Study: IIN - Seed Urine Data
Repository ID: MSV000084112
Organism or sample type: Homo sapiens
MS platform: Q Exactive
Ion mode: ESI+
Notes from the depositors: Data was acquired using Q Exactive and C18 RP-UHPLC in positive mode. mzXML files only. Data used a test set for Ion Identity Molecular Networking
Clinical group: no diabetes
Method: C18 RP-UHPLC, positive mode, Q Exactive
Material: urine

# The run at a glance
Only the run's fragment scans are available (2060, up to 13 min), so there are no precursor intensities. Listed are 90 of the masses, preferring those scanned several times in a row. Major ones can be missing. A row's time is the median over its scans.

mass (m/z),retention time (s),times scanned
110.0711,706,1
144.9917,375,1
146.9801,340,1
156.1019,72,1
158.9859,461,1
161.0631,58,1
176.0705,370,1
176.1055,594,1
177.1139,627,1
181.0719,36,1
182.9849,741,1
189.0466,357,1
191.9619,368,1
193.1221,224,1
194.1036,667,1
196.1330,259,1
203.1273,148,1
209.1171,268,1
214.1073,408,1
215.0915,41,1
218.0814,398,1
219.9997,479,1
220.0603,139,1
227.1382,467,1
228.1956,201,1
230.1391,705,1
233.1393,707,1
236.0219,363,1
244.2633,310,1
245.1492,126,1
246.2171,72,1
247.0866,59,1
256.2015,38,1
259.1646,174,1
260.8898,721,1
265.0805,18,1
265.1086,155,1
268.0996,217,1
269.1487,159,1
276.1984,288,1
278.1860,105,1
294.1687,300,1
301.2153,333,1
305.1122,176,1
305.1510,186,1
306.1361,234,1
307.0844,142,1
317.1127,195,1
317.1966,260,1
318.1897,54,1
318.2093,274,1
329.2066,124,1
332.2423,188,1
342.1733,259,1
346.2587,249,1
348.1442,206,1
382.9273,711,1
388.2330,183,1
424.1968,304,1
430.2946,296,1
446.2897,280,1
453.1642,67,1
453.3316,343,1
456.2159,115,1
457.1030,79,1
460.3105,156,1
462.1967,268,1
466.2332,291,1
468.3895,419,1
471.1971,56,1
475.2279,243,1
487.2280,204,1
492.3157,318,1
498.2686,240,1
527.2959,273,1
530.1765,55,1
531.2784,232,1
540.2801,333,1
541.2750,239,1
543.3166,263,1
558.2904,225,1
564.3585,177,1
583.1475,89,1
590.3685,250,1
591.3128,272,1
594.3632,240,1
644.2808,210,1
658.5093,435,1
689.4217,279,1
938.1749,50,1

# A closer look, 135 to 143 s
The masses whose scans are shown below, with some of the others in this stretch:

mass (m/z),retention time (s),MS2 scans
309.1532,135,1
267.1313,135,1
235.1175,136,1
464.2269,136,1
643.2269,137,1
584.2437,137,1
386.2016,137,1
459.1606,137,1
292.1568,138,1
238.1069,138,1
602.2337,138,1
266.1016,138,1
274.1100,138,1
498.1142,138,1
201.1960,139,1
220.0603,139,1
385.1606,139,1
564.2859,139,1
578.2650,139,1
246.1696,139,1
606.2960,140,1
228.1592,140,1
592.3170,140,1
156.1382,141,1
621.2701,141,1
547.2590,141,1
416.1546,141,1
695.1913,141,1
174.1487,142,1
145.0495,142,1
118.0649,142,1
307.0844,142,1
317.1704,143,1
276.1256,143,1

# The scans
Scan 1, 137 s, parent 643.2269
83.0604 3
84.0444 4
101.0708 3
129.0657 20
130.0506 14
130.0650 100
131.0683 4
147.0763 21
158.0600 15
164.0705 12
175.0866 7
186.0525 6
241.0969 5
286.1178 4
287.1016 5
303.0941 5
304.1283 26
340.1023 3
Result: Small ions: 147.0763 C5H11N2O3+, 130.0650 C9H8N+, 129.0657 C5H9N2O2+. No confident formula. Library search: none.

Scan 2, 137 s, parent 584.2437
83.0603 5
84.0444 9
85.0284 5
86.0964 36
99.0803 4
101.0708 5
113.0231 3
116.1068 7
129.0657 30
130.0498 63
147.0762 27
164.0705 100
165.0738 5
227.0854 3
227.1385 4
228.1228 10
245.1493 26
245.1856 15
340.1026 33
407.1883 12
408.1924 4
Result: Small ions: 147.0762 C5H11N2O3+, 130.0498 C5H8NO3+, 129.0657 C5H9N2O2+, 116.1068 C6H14NO+, 86.0964 C5H12N+, 85.0284 C4H5O2+, 84.0444 C4H6NO+, 83.0603 C4H7N2+. No confident formula. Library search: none.

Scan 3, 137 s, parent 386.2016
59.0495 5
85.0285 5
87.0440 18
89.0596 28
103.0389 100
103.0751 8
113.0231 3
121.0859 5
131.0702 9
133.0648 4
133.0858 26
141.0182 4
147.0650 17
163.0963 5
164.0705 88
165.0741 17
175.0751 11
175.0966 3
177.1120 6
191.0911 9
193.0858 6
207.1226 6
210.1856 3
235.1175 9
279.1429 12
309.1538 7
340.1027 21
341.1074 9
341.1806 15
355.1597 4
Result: Best ion formula, uncertain: C15H32NO10+.
Peaks:
m/z 59.0495 C3H7O+
m/z 85.0285 C4H5O2+
m/z 87.0440 C4H7O2+
m/z 89.0596 C4H9O2+
m/z 103.0389 C4H7O3+
m/z 103.0751 C5H11O2+
m/z 121.0859 C5H13O3+
m/z 131.0702 C6H11O3+
m/z 133.0648 C9H9O+
m/z 133.0858 C6H13O3+
m/z 147.0650 C6H11O4+
m/z 163.0963 C7H15O4+
m/z 164.0705 C9H10NO2+
m/z 175.0751 C11H11O2+
m/z 177.1120 C8H17O4+
m/z 191.0911 C8H15O5+
m/z 193.0858 C11H13O3+
m/z 207.1226 C9H19O5+
m/z 235.1175 C10H19O6+
m/z 279.1429 C12H23O7+
m/z 309.1538 C13H25O8+ (loss of C2H7NO2)
m/z 341.1806 C14H29O9+ (loss of CH3NO)
m/z 355.1597 C14H27O10+ (loss of CH5N)

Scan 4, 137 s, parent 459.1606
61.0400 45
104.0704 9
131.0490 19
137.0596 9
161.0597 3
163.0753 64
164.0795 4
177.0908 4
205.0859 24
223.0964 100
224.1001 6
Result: Formula candidates: C19H27N2O11+ 0.70. Top candidate: [M+H]+ of C19H26N2O11. Assuming C19H27N2O11+: assigned product ions: 223.0964 C12H15O4+, 205.0859 C12H13O3+, 177.0908 C11H13O2+, 163.0753 C10H11O2+, 137.0596 C8H9O2+, 131.0490 C9H7O+, 104.0704 C4H10NO2+. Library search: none.

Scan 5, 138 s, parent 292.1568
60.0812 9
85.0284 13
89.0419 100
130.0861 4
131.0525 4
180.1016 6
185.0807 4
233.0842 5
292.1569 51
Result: Best ion formula, uncertain: C13H26NO4S+. This scan alone may not settle the call.
Peaks:
m/z 60.0812 C3H10N+
m/z 85.0284 C4H5O2+
m/z 89.0419 C4H9S+
m/z 130.0861 C6H12NO2+
m/z 180.1016 C10H14NO2+
m/z 185.0807 C9H13O4+
m/z 233.0842 C10H17O4S+ (loss of C3H9N)
m/z 292.1569 C13H26NO4S+ (precursor)

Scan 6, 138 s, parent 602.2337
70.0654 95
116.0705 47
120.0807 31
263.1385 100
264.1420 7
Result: Best ion formula, uncertain: C29H36N3O11+.
Peaks:
m/z 70.0654 C4H8N+
m/z 116.0705 C5H10NO2+
m/z 120.0807 C8H10N+
m/z 263.1385 C14H19N2O3+

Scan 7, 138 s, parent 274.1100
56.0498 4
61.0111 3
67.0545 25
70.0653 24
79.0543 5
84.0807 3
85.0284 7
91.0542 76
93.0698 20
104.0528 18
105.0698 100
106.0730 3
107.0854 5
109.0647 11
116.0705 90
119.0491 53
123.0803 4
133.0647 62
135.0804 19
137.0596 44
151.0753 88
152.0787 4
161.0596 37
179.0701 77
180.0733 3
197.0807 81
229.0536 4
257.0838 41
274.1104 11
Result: Best ion formula, uncertain: C12H20NO4S+.
Peaks:
m/z 67.0545 C5H7+
m/z 70.0653 C4H8N+
m/z 79.0543 C6H7+
m/z 85.0284 C4H5O2+
m/z 91.0542 C7H7+
m/z 93.0698 C7H9+
m/z 104.0528 C4H10NS+
m/z 105.0698 C8H9+
m/z 107.0854 C8H11+
m/z 109.0647 C7H9O+
m/z 116.0705 C5H10NO2+
m/z 119.0491 C8H7O+
m/z 133.0647 C9H9O+
m/z 135.0804 C9H11O+
m/z 137.0596 C8H9O2+
m/z 151.0753 C9H11O2+
m/z 161.0596 C10H9O2+
m/z 179.0701 C10H11O3+
m/z 197.0807 C10H13O4+ (loss of C2H7NS)
m/z 229.0536 C10H13O4S+ (loss of C2H7N)
m/z 257.0838 C12H17O4S+ (loss of NH3)
m/z 274.1104 C12H20NO4S+ (precursor)

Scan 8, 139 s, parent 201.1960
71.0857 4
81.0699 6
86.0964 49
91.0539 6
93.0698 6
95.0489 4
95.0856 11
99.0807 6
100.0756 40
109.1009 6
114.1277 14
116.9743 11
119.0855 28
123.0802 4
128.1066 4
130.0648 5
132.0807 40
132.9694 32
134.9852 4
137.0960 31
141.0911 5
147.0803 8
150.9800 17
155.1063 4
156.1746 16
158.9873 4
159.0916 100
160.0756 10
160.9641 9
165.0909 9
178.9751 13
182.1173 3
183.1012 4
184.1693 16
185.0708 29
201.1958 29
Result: Best ion formula, uncertain: C11H25N2O+. The call may need more than this one scan. Some main peaks are unassigned, so the spectrum may be mixed.

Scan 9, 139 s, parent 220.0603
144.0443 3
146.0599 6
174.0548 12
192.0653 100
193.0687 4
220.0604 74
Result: [M+H]+ of C11H9NO4; best candidate, uncertain: 4-hydroxy-8-methoxyquinoline-2-carboxylic acid, COc1cccc2c(O)cc(C(=O)O)nc12.
Structure candidates for C11H9NO4 [M+H]+, most likely first:
4-hydroxy-8-methoxyquinoline-2-carboxylic acid, COc1cccc2c(O)cc(C(=O)O)nc12: 0.56
something else: 0.44
Peaks:
m/z 146.0599 C9H8NO+ (loss of C2H2O3)
m/z 174.0548 C10H8NO2+ (loss of CH2O2)
m/z 192.0653 C10H10NO3+ (loss of CO)
m/z 220.0604 C11H10NO4+ (precursor)

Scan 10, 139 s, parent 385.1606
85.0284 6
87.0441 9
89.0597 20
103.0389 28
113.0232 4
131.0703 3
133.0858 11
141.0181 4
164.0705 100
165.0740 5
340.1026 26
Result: Best ion formula, uncertain: C17H25N2O8+.
Peaks:
m/z 85.0284 C4H5O2+
m/z 87.0441 C4H7O2+
m/z 89.0597 C4H9O2+
m/z 103.0389 C4H7O3+
m/z 133.0858 C6H13O3+
m/z 164.0705 C9H10NO2+
m/z 340.1026 C15H18NO8+ (loss of C2H7N)

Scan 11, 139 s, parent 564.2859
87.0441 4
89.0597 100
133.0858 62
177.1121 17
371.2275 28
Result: C22H46NO15+; most likely C22H42O15 as [M+NH4]+. No structure assigned. Class: Organooxygen compounds.
Structure candidates for C22H42O15 [M+NH4]+, most likely first:
O=C(O)C1OC(OCCOCCOCCOCCOCCOCCOCCOCCO)C(O)C(O)C1O (in silico): 0.16
something else: 0.84
Peaks:
m/z 89.0597 C4H9O2+
m/z 133.0858 C6H13O3+
m/z 177.1121 C8H17O4+
m/z 371.2275 C16H35O9+

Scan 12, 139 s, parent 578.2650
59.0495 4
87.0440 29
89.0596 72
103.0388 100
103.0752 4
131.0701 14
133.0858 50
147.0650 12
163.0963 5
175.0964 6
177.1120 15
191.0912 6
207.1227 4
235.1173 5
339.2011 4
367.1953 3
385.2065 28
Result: C22H44NO16+; most likely C22H40O16 as [M+NH4]+. No structure assigned.
Structure candidates for C22H40O16 [M+NH4]+, most likely first:
O=C(COCCOCCOCCOCCOCCOCCOCCO)OC1OC(C(=O)O)C(O)C(O)C1O (in silico): 0.14
something else: 0.86
Peaks:
m/z 87.0440 C4H7O2+
m/z 89.0596 C4H9O2+
m/z 103.0388 C4H7O3+
m/z 103.0752 C5H11O2+
m/z 131.0701 C6H11O3+
m/z 133.0858 C6H13O3+
m/z 147.0650 C6H11O4+
m/z 163.0963 C7H15O4+
m/z 175.0964 C8H15O4+
m/z 177.1120 C8H17O4+
m/z 191.0912 C8H15O5+
m/z 235.1173 C10H19O6+
m/z 339.2011 C15H31O8+
m/z 385.2065 C16H33O10+

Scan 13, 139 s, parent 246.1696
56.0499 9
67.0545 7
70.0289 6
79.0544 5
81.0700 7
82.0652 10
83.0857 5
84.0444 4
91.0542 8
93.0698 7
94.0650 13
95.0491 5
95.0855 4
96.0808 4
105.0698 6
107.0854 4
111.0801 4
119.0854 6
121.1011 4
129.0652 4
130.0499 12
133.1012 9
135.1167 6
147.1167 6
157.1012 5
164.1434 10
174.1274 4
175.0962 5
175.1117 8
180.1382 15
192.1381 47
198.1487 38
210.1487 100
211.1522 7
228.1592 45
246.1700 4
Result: Ion formula C12H24NO4+; adduct and structure open.
Peaks:
m/z 56.0499 C3H6N+
m/z 67.0545 C5H7+
m/z 70.0289 C3H4NO+
m/z 79.0544 C6H7+
m/z 81.0700 C6H9+
m/z 82.0652 C5H8N+
m/z 83.0857 C6H11+
m/z 84.0444 C4H6NO+
m/z 91.0542 C7H7+
m/z 93.0698 C7H9+
m/z 94.0650 C6H8N+
m/z 95.0491 C6H7O+
m/z 95.0855 C7H11+
m/z 105.0698 C8H9+
m/z 107.0854 C8H11+
m/z 119.0854 C9H11+
m/z 121.1011 C9H13+
m/z 130.0499 C5H8NO3+
m/z 133.1012 C10H13+
m/z 135.1167 C10H15+
m/z 147.1167 C11H15+
m/z 157.1012 C12H13+
m/z 164.1434 C11H18N+
m/z 174.1274 C12H16N+
m/z 175.0962 C8H15O4+ (loss of C4H9N)
m/z 175.1117 C12H15O+
m/z 180.1382 C11H18NO+
m/z 192.1381 C12H18NO+ (loss of 3 H2O)
m/z 198.1487 C11H20NO2+ (loss of CH4O2)
m/z 210.1487 C12H20NO2+ (loss of 2 H2O)
m/z 228.1592 C12H22NO3+ (loss of H2O)
m/z 246.1700 C12H24NO4+ (precursor)

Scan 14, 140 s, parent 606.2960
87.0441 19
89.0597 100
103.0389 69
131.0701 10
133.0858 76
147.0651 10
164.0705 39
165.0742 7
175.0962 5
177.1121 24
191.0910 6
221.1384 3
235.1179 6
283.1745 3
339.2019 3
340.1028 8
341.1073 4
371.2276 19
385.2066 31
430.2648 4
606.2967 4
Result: Formula candidates: C24H48NO16+ 0.69. Top candidate: [M+NH4]+ of C24H44O16. Assuming C24H48NO16+: fragment formulas: 385.2066 C16H33O10+, 371.2276 C16H35O9+, 341.1073 C12H21O11+, 235.1179 C10H19O6+, 191.0910 C8H15O5+, 177.1121 C8H17O4+, 175.0962 C8H15O4+, 164.0705 C9H10NO2+, 147.0651 C6H11O4+, 133.0858 C6H13O3+, 131.0701 C6H11O3+, 103.0389 C4H7O3+, 89.0597 C4H9O2+, 87.0441 C4H7O2+. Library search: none.

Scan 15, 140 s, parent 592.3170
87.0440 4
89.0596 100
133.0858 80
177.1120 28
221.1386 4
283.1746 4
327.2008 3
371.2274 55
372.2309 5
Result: Best ion formula, uncertain: C24H50NO15+.
Peaks:
m/z 89.0596 C4H9O2+
m/z 133.0858 C6H13O3+
m/z 177.1120 C8H17O4+
m/z 283.1746 C12H27O7+
m/z 371.2274 C16H35O9+

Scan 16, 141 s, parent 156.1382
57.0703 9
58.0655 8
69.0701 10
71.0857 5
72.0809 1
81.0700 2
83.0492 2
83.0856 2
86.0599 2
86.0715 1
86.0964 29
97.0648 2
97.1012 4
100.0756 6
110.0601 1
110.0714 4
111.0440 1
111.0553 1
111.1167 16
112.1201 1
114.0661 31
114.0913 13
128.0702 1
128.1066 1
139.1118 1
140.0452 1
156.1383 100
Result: Ion formula C9H18NO+; adduct and structure open.
Peaks:
m/z 57.0703 C4H9+ (loss of C5H9NO)
m/z 58.0655 C3H8N+ (loss of C6H10O)
m/z 69.0701 C5H9+ (loss of C4H9NO)
m/z 71.0857 C5H11+ (loss of C4H7NO)
m/z 81.0700 C6H9+ (loss of C3H9NO)
m/z 83.0492 C5H7O+ (loss of C4H11N)
m/z 83.0856 C6H11+ (loss of C3H7NO)
m/z 86.0599 C4H8NO+ (loss of C5H10)
m/z 86.0964 C5H12N+ (loss of C4H6O)
m/z 97.0648 C6H9O+ (loss of C3H9N)
m/z 97.1012 C7H13+ (loss of C2H5NO)
m/z 100.0756 C5H10NO+ (loss of C4H8)
m/z 111.1167 C8H15+ (loss of CH3NO)
m/z 114.0913 C6H12NO+ (loss of C3H6)
m/z 139.1118 C9H15O+ (loss of NH3)
m/z 156.1383 C9H18NO+ (precursor)

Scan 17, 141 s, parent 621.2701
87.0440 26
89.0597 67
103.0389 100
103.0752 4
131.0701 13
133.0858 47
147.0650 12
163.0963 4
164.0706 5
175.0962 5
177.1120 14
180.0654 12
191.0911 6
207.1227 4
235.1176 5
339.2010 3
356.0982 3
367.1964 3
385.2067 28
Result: Small ions: 133.0858 C6H13O3+, 131.0701 C6H11O3+, 103.0389 C4H7O3+, 89.0597 C4H9O2+, 87.0440 C4H7O2+. Formula candidates: C23H45N2O17+ 0.26. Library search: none.

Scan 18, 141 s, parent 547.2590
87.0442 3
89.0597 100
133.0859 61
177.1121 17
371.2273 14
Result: Comes out with scan 11, and together they fit one molecule, C22H42O15, as [M+NH4]+ there and [M+H]+ here. So this ion is probably C22H43O15+.
Peaks:
m/z 89.0597 C4H9O2+
m/z 133.0859 C6H13O3+
m/z 177.1121 C8H17O4+
m/z 371.2273 C16H35O9+

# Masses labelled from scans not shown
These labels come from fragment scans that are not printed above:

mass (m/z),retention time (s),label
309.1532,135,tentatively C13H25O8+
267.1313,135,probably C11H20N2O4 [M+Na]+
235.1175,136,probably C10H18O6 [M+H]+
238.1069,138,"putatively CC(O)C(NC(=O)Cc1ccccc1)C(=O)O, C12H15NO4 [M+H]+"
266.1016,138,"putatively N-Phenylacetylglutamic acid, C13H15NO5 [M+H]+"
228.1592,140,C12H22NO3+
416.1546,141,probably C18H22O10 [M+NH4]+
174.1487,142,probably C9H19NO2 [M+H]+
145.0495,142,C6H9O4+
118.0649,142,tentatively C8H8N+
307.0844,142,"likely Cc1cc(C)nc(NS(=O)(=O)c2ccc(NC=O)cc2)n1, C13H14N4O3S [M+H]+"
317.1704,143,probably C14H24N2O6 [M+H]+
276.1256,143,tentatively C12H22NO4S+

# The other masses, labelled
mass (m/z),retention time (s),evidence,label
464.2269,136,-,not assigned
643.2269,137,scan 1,not assigned
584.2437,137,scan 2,not assigned
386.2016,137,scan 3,tentatively C15H32NO10+
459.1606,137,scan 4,not assigned
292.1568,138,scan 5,tentatively C13H26NO4S+
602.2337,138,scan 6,tentatively C29H36N3O11+
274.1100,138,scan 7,tentatively C12H20NO4S+
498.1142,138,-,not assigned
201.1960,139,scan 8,tentatively C11H25N2O+ (the spectrum may be mixed)
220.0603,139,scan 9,"tentatively 4-hydroxy-8-methoxyquinoline-2-carboxylic acid, C11H9NO4 [M+H]+"
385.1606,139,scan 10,tentatively C17H25N2O8+
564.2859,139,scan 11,probably C22H42O15 [M+NH4]+
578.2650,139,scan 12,probably C22H40O16 [M+NH4]+
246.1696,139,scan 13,C12H24NO4+
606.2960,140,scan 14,not assigned
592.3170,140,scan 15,tentatively C24H50NO15+
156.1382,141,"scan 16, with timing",probably [M+H-H2O]+ of the molecule that gives 174.1487 (C9H19NO2)
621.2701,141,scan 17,not assigned
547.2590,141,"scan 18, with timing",probably [M+H]+ of the molecule that gives 564.2859 (C22H42O15)
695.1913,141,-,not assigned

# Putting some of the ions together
- At 139 s, 2 masses probably come from one molecule, C22H42O15: 564.2859 [M+NH4]+ and 547.2590 [M+H]+.
- At 142 s, 2 masses probably come from one molecule, C9H19NO2: 174.1487 [M+H]+ and 156.1382 [M+H-H2O]+.